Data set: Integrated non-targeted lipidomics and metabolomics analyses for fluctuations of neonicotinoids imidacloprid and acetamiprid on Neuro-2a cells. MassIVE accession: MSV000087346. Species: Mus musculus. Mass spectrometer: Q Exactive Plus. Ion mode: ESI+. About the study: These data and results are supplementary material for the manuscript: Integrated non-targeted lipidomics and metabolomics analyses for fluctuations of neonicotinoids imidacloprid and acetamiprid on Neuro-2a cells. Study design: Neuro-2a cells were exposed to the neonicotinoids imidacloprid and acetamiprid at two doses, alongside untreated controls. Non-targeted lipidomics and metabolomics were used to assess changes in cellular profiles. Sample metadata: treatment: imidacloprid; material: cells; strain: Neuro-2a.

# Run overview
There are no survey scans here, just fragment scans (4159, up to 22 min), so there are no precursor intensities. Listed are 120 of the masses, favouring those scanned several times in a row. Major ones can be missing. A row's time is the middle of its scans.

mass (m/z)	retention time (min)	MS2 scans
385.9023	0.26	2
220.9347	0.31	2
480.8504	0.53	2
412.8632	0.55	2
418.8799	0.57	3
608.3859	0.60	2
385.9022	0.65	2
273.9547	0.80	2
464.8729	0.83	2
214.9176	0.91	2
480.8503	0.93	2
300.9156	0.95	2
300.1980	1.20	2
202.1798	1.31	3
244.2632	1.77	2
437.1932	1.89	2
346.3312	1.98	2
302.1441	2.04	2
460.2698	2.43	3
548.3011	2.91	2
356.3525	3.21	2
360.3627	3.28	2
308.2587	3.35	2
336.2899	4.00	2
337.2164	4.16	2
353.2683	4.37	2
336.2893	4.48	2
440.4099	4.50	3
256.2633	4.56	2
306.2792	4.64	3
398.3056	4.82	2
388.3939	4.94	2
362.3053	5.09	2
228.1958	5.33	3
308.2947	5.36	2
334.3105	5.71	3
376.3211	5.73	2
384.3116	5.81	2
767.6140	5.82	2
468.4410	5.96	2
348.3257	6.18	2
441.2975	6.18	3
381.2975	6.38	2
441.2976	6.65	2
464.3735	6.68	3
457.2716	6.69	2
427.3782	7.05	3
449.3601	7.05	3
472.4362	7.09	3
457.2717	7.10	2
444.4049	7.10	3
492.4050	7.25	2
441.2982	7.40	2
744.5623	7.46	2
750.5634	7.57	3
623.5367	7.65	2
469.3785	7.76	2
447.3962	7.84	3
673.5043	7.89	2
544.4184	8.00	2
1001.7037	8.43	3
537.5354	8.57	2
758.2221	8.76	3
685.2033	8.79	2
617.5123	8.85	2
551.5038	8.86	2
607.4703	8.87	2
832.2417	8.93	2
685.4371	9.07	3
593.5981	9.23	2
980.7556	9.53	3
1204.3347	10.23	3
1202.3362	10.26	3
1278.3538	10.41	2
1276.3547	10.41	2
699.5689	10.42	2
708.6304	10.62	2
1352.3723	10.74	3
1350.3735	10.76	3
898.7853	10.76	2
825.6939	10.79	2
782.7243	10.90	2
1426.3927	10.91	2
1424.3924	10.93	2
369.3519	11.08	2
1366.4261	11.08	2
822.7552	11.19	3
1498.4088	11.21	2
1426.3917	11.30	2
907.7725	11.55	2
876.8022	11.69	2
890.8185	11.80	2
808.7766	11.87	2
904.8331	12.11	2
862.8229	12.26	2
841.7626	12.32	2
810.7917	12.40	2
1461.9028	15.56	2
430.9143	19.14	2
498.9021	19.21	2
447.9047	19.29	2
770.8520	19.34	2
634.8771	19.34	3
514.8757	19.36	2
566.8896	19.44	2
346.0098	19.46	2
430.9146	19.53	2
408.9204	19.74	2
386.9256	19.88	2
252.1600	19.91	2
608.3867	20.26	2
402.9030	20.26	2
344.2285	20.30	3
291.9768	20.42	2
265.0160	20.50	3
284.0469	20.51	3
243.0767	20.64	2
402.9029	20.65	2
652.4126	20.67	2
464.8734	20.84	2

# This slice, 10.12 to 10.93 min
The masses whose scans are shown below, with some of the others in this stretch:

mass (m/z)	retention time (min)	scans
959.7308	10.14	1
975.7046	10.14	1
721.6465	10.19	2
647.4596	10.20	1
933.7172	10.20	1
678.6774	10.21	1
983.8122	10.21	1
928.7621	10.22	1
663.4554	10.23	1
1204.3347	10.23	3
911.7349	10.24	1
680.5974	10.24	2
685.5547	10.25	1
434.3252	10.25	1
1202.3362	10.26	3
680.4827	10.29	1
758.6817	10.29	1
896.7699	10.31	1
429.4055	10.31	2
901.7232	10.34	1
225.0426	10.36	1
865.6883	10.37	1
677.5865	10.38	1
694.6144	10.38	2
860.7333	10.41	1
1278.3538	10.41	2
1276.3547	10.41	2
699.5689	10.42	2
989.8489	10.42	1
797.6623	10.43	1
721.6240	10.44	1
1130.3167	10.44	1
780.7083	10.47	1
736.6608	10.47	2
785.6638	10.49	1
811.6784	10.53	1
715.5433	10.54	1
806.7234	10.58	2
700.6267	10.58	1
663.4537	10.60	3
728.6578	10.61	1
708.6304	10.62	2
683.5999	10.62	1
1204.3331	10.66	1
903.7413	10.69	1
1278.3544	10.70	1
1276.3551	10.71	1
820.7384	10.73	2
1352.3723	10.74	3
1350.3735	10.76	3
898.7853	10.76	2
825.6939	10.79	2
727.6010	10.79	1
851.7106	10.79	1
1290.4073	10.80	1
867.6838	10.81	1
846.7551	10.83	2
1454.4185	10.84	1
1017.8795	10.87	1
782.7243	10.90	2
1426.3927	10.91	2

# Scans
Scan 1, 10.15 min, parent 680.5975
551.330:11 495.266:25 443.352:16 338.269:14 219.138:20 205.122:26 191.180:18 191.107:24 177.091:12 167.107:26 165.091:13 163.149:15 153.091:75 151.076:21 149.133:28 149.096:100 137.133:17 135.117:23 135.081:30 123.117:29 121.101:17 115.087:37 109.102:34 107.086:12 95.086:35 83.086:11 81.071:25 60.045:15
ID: Low-mass fragments fit 163.149 C12H19+, 149.133 C11H17+, 137.133 C10H17+, 135.117 C10H15+, 121.101 C9H13+, 115.087 C5H11N2O+, 109.102 C8H13+, 107.086 C8H11+, 95.086 C7H11+, 83.086 C6H11+, 81.071 C6H9+, 60.045 C2H6NO+. Formula: undetermined. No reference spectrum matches.

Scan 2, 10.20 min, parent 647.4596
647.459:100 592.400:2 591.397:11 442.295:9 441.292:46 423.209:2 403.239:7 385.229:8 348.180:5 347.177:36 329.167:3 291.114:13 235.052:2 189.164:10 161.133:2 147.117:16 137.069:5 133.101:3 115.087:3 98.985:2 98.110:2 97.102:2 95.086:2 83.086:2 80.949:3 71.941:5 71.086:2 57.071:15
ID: Tentatively Irgafos 168, CC(C)(C)c1ccc(OP(Oc2ccc(C(C)(C)C)cc2C(C)(C)C)Oc2ccc(C(C)(C)C)cc2C(C)(C)C)c(C(C)(C)C)c1 (C42H63O3P, [M+H]+).
Peak assignments: 57.071: C4H9+; 71.086: C5H11+; 83.086: C6H11+; 95.086: C7H11+; 97.102: C7H13+; 133.101: C10H13+; 147.117: C11H15+; 161.133: C12H17+; 189.164: C14H21+; 235.052: C12H12O3P+; 291.114: C16H20O3P+; 347.177: C20H28O3P+; 423.209: C26H32O3P+; 591.397: C38H56O3P+ loss of C4H8; 647.459: precursor
Structure candidates for C42H63O3P [M+H]+, most likely first: 59% Irgafos 168, CC(C)(C)c1ccc(OP(Oc2ccc(C(C)(C)C)cc2C(C)(C)C)Oc2ccc(C(C)(C)C)cc2C(C)(C)C)c(C(C)(C)C)c1; 7% tris(3,5-ditert-butylphenyl) phosphite, CC(C)(C)c1cc(OP(Oc2cc(C(C)(C)C)cc(C(C)(C)C)c2)Oc2cc(C(C)(C)C)cc(C(C)(C)C)c2)cc(C(C)(C)C)c1; 34% something else

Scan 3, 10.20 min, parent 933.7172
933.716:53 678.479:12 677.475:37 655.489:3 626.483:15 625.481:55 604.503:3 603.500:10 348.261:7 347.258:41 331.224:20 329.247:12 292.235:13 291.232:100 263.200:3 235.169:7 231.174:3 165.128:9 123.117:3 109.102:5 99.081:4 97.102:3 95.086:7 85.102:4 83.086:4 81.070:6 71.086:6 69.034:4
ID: Low-mass fragments fit 109.102 C8H13+, 95.086 C7H11+, 81.070 C6H9+, 71.086 C5H11+. Formula: undetermined. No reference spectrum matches.

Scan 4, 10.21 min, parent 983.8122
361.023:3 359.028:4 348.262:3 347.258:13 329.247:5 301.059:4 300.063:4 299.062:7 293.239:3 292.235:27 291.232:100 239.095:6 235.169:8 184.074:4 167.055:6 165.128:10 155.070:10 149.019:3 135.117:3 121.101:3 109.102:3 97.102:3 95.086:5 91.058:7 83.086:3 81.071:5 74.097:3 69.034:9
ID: Low-mass fragments fit 95.086 C7H11+, 69.034 C4H5O+. Formula: undetermined. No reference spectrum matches.

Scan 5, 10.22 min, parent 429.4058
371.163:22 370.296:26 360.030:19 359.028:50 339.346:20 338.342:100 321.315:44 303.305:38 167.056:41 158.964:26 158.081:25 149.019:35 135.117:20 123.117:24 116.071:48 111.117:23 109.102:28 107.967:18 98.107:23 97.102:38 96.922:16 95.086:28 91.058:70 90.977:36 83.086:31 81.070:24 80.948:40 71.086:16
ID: Likely siloxane background ion. This scan alone may not settle the call.

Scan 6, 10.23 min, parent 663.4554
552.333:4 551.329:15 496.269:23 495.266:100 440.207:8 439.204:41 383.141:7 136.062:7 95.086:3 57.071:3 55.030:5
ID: [M+H]+ of C42H63O4P, probably Tris(2,4-di-tert-butylphenyl)phosphate, CC(C)(C)c1ccc(OP(=O)(Oc2ccc(C(C)(C)C)cc2C(C)(C)C)Oc2ccc(C(C)(C)C)cc2C(C)(C)C)c(C(C)(C)C)c1. Likely class: Organic phosphoric acids and derivatives.
Peak assignments: 383.141: C22H24O4P+; 439.204: C26H32O4P+; 495.266: C30H40O4P+; 551.329: C34H48O4P+
Structure candidates for C42H63O4P [M+H]+, most likely first: 81% Tris(2,4-di-tert-butylphenyl)phosphate, CC(C)(C)c1ccc(OP(=O)(Oc2ccc(C(C)(C)C)cc2C(C)(C)C)Oc2ccc(C(C)(C)C)cc2C(C)(C)C)c(C(C)(C)C)c1; 19% something else

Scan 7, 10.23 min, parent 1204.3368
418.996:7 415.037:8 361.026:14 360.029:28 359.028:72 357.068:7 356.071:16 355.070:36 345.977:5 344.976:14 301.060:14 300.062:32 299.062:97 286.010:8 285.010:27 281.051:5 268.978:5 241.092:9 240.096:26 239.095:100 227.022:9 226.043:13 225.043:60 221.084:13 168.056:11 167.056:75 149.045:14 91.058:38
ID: Likely siloxane background ion.

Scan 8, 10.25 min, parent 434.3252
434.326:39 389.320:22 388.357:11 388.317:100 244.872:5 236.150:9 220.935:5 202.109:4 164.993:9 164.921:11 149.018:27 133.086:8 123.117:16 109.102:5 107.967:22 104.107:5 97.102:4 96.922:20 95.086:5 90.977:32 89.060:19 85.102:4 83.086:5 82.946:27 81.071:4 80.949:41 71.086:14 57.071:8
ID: Low-mass fragments fit 104.107 C5H14NO+, 89.060 C4H9O2+, 83.086 C6H11+, 71.086 C5H11+, 57.071 C4H9+. Formula: undetermined. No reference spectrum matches.

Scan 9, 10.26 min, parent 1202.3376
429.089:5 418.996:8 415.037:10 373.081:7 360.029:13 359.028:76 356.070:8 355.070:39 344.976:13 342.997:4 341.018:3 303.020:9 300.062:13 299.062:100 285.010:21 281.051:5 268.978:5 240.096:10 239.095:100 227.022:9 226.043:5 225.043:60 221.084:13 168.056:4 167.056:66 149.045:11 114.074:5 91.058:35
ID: Likely siloxane background ion.

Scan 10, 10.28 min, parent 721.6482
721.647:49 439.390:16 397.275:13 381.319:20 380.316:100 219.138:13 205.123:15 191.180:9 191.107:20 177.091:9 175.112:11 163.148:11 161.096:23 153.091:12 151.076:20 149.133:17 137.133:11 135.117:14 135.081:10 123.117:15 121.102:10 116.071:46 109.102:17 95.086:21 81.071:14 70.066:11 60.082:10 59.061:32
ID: Low-mass fragments fit 163.148 C12H19+, 149.133 C11H17+, 137.133 C10H17+, 135.117 C10H15+, 121.102 C9H13+, 116.071 C5H10NO2+, 109.102 C8H13+, 95.086 C7H11+, 81.071 C6H9+, 70.066 C4H8N+, 60.082 C3H10N+, 59.061 C2H7N2+. Formula: undetermined. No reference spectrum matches.

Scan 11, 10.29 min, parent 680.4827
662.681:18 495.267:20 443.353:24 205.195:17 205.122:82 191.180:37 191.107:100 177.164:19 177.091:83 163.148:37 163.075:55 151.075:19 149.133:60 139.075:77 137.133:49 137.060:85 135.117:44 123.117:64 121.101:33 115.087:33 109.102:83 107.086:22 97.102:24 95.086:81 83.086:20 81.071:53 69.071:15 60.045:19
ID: Low-mass fragments fit 163.148 C12H19+, 149.133 C11H17+, 137.133 C10H17+, 135.117 C10H15+, 121.101 C9H13+, 115.087 C5H11N2O+, 109.102 C8H13+, 107.086 C8H11+, 97.102 C7H13+, 95.086 C7H11+, 83.086 C6H11+, 81.071 C6H9+, 69.071 C5H9+, 60.045 C2H6NO+. Formula: undetermined. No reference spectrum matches.

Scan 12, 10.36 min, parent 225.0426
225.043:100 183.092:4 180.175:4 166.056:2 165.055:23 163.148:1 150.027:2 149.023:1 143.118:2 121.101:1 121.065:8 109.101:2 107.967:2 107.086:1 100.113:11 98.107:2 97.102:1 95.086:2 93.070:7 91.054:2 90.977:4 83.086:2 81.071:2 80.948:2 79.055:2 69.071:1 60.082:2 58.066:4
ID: Low-mass fragments fit 121.065 C8H9O+, 93.070 C7H9+, 91.054 C7H7+, 83.086 C6H11+, 81.071 C6H9+, 79.055 C6H7+, 69.071 C5H9+. Formula: undetermined. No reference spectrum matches.

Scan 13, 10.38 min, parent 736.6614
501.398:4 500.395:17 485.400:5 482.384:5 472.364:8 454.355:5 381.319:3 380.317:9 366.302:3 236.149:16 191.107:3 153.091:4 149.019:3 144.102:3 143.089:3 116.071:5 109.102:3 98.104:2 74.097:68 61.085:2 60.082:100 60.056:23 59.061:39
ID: Low-mass fragments fit 74.097 C4H12N+, 60.082 C3H10N+, 59.061 C2H7N2+. Formula: undetermined. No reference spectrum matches.

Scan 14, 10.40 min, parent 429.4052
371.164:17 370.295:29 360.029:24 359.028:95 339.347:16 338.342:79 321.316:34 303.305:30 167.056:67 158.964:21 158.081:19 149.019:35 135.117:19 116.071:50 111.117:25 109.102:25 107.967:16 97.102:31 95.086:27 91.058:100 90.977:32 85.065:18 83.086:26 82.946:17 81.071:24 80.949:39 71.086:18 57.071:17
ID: Low-mass fragments fit 135.117 C10H15+, 116.071 C5H10NO2+, 111.117 C8H15+, 109.102 C8H13+, 97.102 C7H13+, 95.086 C7H11+, 85.065 C5H9O+, 83.086 C6H11+, 81.071 C6H9+, 71.086 C5H11+, 57.071 C4H9+. Formula: undetermined. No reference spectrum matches.

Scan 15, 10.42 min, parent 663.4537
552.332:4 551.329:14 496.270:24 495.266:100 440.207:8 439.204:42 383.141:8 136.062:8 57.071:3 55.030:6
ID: [M+H]+ of C42H63O4P, probably Tris(2,4-di-tert-butylphenyl)phosphate, CC(C)(C)c1ccc(OP(=O)(Oc2ccc(C(C)(C)C)cc2C(C)(C)C)Oc2ccc(C(C)(C)C)cc2C(C)(C)C)c(C(C)(C)C)c1. Likely class: Organic phosphoric acids and derivatives.
Peak assignments: 383.141: C22H24O4P+; 439.204: C26H32O4P+; 495.266: C30H40O4P+; 551.329: C34H48O4P+
Structure candidates for C42H63O4P [M+H]+, most likely first: 81% Tris(2,4-di-tert-butylphenyl)phosphate, CC(C)(C)c1ccc(OP(=O)(Oc2ccc(C(C)(C)C)cc2C(C)(C)C)Oc2ccc(C(C)(C)C)cc2C(C)(C)C)c(C(C)(C)C)c1; 19% something else

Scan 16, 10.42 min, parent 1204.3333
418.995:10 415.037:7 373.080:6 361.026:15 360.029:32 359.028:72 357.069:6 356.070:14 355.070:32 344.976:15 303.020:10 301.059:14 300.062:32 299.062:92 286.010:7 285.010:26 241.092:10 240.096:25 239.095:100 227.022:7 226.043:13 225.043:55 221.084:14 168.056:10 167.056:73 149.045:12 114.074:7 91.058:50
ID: Likely siloxane background ion.

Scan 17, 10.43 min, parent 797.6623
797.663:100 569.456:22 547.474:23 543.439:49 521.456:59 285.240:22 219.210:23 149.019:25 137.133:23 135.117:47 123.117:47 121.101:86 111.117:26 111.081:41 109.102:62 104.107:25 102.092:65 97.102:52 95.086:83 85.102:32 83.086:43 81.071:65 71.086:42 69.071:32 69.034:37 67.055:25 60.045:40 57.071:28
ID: Ion C49H90NaO6+, likely [M+Na]+ of C49H90O6; structure open. Likely class: Glycerolipids.
Peak assignments: 57.071: C4H9+; 67.055: C5H7+; 69.034: C4H5O+; 69.071: C5H9+; 71.086: C5H11+; 81.071: C6H9+; 83.086: C6H11+; 85.102: C6H13+; 95.086: C7H11+; 97.102: C7H13+; 109.102: C8H13+; 111.081: C7H11O+; 111.117: C8H15+; 121.101: C9H13+; 135.117: C10H15+; 137.133: C10H17+; 543.439: C33H60NaO4+; 547.474: C35H63O4+; 569.456: C35H62NaO4+; 797.663: precursor

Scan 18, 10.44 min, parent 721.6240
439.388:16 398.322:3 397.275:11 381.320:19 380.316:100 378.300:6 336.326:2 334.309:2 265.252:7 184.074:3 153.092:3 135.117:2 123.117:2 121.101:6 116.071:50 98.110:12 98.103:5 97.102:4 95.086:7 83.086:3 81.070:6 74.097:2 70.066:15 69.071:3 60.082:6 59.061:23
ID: Low-mass fragments fit 121.101 C9H13+, 116.071 C5H10NO2+, 95.086 C7H11+, 81.070 C6H9+, 70.066 C4H8N+, 60.082 C3H10N+, 59.061 C2H7N2+. Tentative formulas, best first: C47H81N2O3+ 0.17. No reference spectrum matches.

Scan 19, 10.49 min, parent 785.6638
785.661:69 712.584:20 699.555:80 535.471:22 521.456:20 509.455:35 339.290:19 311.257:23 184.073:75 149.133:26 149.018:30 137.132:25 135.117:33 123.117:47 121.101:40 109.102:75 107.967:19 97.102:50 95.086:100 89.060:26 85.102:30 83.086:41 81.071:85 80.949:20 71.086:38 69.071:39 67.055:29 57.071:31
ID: Low-mass fragments fit 149.133 C11H17+, 135.117 C10H15+, 121.101 C9H13+, 109.102 C8H13+, 97.102 C7H13+, 95.086 C7H11+, 89.060 C4H9O2+, 85.102 C6H13+, 83.086 C6H11+, 81.071 C6H9+, 71.086 C5H11+, 69.071 C5H9+, 67.055 C5H7+, 57.071 C4H9+. Formula: undetermined. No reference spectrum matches.

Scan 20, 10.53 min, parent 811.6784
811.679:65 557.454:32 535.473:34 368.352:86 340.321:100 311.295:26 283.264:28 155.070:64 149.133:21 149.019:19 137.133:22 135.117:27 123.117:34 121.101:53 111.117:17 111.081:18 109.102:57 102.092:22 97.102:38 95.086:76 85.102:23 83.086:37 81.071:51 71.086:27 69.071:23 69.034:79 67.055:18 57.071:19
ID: Composition C50H92NaO6+; not identified further. Likely class: Glycerolipids. This ion alone may not settle the call.
Peak assignments: 57.071: C4H9+; 67.055: C5H7+; 69.034: C4H5O+; 69.071: C5H9+; 71.086: C5H11+; 81.071: C6H9+; 83.086: C6H11+; 85.102: C6H13+; 95.086: C7H11+; 97.102: C7H13+; 109.102: C8H13+; 111.081: C7H11O+; 111.117: C8H15+; 121.101: C9H13+; 135.117: C10H15+; 137.133: C10H17+; 149.133: C11H17+; 155.070: C8H11O3+; 283.264: C18H35O2+; 311.295: C20H39O2+; 557.454: C34H62NaO4+; 811.679: precursor

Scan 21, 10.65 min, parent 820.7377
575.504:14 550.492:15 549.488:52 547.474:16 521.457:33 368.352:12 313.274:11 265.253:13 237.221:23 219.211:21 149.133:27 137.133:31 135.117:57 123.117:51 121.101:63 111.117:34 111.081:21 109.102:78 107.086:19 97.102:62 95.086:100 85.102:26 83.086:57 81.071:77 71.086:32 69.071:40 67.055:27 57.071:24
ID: triacylglycerol; TG 48:2; C51H94O6; [M+NH4]+. Sum composition; the individual chains are not resolved.
Peak assignments: 57.071: C4H9+; 67.055: C5H7+; 69.071: C5H9+; 71.086: C5H11+; 81.071: C6H9+; 83.086: C6H11+; 85.102: C6H13+; 95.086: C7H11+; 97.102: C7H13+; 107.086: C8H11+; 109.102: C8H13+; 111.081: C7H11O+; 111.117: C8H15+; 121.101: C9H13+; 135.117: C10H15+; 137.133: C10H17+; 149.133: C11H17+; 219.211: C16H27+; 237.221: C16H29O+; 265.253: C18H33O+; 313.274: C19H37O3+; 521.457: C33H61O4+; 547.474: C35H63O4+; 549.488: C35H65O4+; 575.504: C37H67O4+

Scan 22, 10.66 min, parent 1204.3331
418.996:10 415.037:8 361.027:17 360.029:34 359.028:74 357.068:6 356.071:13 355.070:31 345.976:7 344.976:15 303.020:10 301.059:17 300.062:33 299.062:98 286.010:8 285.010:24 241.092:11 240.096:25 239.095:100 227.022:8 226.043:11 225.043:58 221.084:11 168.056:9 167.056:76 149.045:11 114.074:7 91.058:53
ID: Likely siloxane background ion.

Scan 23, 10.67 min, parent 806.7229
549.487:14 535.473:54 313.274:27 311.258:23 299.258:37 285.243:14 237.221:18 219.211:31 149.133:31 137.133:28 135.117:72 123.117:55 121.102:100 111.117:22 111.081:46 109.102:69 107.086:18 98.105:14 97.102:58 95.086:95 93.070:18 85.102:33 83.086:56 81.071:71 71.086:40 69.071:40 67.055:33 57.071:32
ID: triacylglycerol; TG 47:2; C50H92O6; [M+NH4]+. Sum composition; the individual chains are not resolved.
Peak assignments: 57.071: C4H9+; 67.055: C5H7+; 69.071: C5H9+; 71.086: C5H11+; 81.071: C6H9+; 83.086: C6H11+; 85.102: C6H13+; 93.070: C7H9+; 95.086: C7H11+; 97.102: C7H13+; 107.086: C8H11+; 109.102: C8H13+; 111.081: C7H11O+; 111.117: C8H15+; 121.102: C9H13+; 135.117: C10H15+; 137.133: C10H17+; 149.133: C11H17+; 219.211: C16H27+; 237.221: C16H29O+; 285.243: C17H33O3+; 299.258: C18H35O3+; 311.258: C19H35O3+; 313.274: C19H37O3+; 535.473: C34H63O4+; 549.487: C35H65O4+

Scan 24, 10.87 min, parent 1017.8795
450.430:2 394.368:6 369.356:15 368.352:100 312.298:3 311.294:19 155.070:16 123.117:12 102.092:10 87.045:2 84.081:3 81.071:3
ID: Low-mass fragments fit 102.092 C5H12NO+. Formula: undetermined. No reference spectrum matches.

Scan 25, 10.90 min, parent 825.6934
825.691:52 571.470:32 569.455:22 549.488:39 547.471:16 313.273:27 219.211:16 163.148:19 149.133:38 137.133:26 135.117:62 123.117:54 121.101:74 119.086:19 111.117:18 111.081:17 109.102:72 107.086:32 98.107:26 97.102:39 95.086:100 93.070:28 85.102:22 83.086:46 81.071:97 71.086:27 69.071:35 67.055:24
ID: This mass peaks at the same time as that of scan 21, and the two masses fit one molecule, C51H94O6, as [M+NH4]+ there and [M+Na]+ here. Going by this scan only: Low-mass fragments fit 149.133 C11H17+, 137.133 C10H17+, 135.117 C10H15+, 121.101 C9H13+, 119.086 C9H11+, 111.117 C8H15+, 111.081 C7H11O+, 109.102 C8H13+, 107.086 C8H11+, 97.102 C7H13+, 95.086 C7H11+, 93.070 C7H9+, 85.102 C6H13+, 83.086 C6H11+, 81.071 C6H9+, 71.086 C5H11+, 69.071 C5H9+, 67.055 C5H7+. Formula: undetermined. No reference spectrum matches.

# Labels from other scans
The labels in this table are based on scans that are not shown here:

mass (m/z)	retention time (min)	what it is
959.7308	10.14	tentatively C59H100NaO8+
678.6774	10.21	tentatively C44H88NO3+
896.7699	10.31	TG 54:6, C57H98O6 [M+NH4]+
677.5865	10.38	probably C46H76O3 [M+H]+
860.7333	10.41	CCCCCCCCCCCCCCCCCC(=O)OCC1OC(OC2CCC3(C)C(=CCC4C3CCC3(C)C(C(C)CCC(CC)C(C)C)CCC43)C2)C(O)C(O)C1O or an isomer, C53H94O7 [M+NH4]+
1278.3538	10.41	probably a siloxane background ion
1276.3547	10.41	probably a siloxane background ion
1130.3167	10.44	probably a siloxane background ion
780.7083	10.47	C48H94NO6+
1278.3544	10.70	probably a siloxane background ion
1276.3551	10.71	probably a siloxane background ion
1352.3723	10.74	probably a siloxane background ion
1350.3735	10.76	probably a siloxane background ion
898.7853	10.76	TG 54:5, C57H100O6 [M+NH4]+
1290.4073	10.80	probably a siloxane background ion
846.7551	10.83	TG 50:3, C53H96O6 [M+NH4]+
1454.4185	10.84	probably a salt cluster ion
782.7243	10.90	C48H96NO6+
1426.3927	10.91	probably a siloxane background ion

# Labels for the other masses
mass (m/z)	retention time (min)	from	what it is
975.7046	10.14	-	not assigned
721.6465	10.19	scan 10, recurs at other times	not assigned (perhaps background, or a peak's tail)
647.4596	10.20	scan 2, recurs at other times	tentatively Irgafos 168, C42H63O3P [M+H]+, usually a lab contaminant (perhaps background, or a peak's tail)
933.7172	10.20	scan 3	not assigned
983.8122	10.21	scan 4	not assigned
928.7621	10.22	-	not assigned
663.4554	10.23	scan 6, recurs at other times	likely Tris(2,4-di-tert-butylphenyl)phosphate, C42H63O4P [M+H]+, usually a lab contaminant (perhaps background, or a peak's tail)
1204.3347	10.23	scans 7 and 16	probably a siloxane background ion
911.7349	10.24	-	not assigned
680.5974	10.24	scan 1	not assigned
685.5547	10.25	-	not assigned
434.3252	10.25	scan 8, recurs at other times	not assigned (perhaps background, or a peak's tail)
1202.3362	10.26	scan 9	probably a siloxane background ion
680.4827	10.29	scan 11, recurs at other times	not assigned (perhaps background, or a peak's tail)
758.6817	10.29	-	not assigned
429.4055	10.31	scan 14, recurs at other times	not assigned (perhaps background, or a peak's tail)
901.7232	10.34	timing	probably [M+Na]+ of the molecule that gives 896.7699 (TG 54:6)
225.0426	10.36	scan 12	not assigned
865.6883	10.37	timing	probably [M+Na]+ of the molecule that gives 860.7333 (C53H94O7)
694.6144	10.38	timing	probably [M+NH4]+ of the molecule that gives 677.5865 (C46H76O3)
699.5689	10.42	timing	probably [M+Na]+ of the molecule that gives 677.5865 (C46H76O3)
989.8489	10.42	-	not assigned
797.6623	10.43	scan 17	probably C49H90O6 [M+Na]+
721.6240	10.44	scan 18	not assigned
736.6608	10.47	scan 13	not assigned
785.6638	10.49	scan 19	not assigned
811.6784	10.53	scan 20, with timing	probably [M+Na]+ of the molecule that gives 806.7234 (TG 47:2)
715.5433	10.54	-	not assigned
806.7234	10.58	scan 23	TG 47:2, C50H92O6 [M+NH4]+
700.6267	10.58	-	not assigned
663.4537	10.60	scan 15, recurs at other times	likely Tris(2,4-di-tert-butylphenyl)phosphate, C42H63O4P [M+H]+, usually a lab contaminant (perhaps background, or a peak's tail)
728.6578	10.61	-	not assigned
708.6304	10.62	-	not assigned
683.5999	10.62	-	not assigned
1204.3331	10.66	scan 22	probably a siloxane background ion
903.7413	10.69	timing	probably [M+Na]+ of the molecule that gives 898.7853 (TG 54:5)
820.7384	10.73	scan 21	TG 48:2, C51H94O6 [M+NH4]+
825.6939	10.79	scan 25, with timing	probably [M+Na]+ of the molecule that gives 820.7384 (TG 48:2)
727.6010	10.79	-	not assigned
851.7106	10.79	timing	probably [M+Na]+ of the molecule that gives 846.7551 (TG 50:3)
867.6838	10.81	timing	probably [M+K]+ of the molecule that gives 846.7551 (TG 50:3)
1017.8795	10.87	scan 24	not assigned

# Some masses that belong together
- At 10.31 min, 2 masses probably come from one molecule, TG 54:6 (C57H98O6): 896.7699 [M+NH4]+ and 901.7232 [M+Na]+.
- At 10.38 min, 3 masses probably come from one molecule, C46H76O3: 677.5865 [M+H]+, 699.5689 [M+Na]+ and 694.6144 [M+NH4]+.
- At 10.41 min, 2 masses probably come from one molecule, CCCCCCCCCCCCCCCCCC(=O)OCC1OC(OC2CCC3(C)C(=CCC4C3CCC3(C)C(C(C)CCC(CC)C(C)C)CCC43)C2)C(O)C(O)C1O or an isomer (C53H94O7): 860.7333 [M+NH4]+ and 865.6883 [M+Na]+.
- At 10.58 min, 2 masses probably come from one molecule, TG 47:2 (C50H92O6): 806.7234 [M+NH4]+ and 811.6784 [M+Na]+.
- At 10.73 min, 2 masses probably come from one molecule, TG 48:2 (C51H94O6): 820.7384 [M+NH4]+ and 825.6939 [M+Na]+.
- At 10.76 min, 2 masses probably come from one molecule, TG 54:5 (C57H100O6): 898.7853 [M+NH4]+ and 903.7413 [M+Na]+.
- At 10.83 min, 3 masses probably come from one molecule, TG 50:3 (C53H96O6): 846.7551 [M+NH4]+, 851.7106 [M+Na]+ and 867.6838 [M+K]+.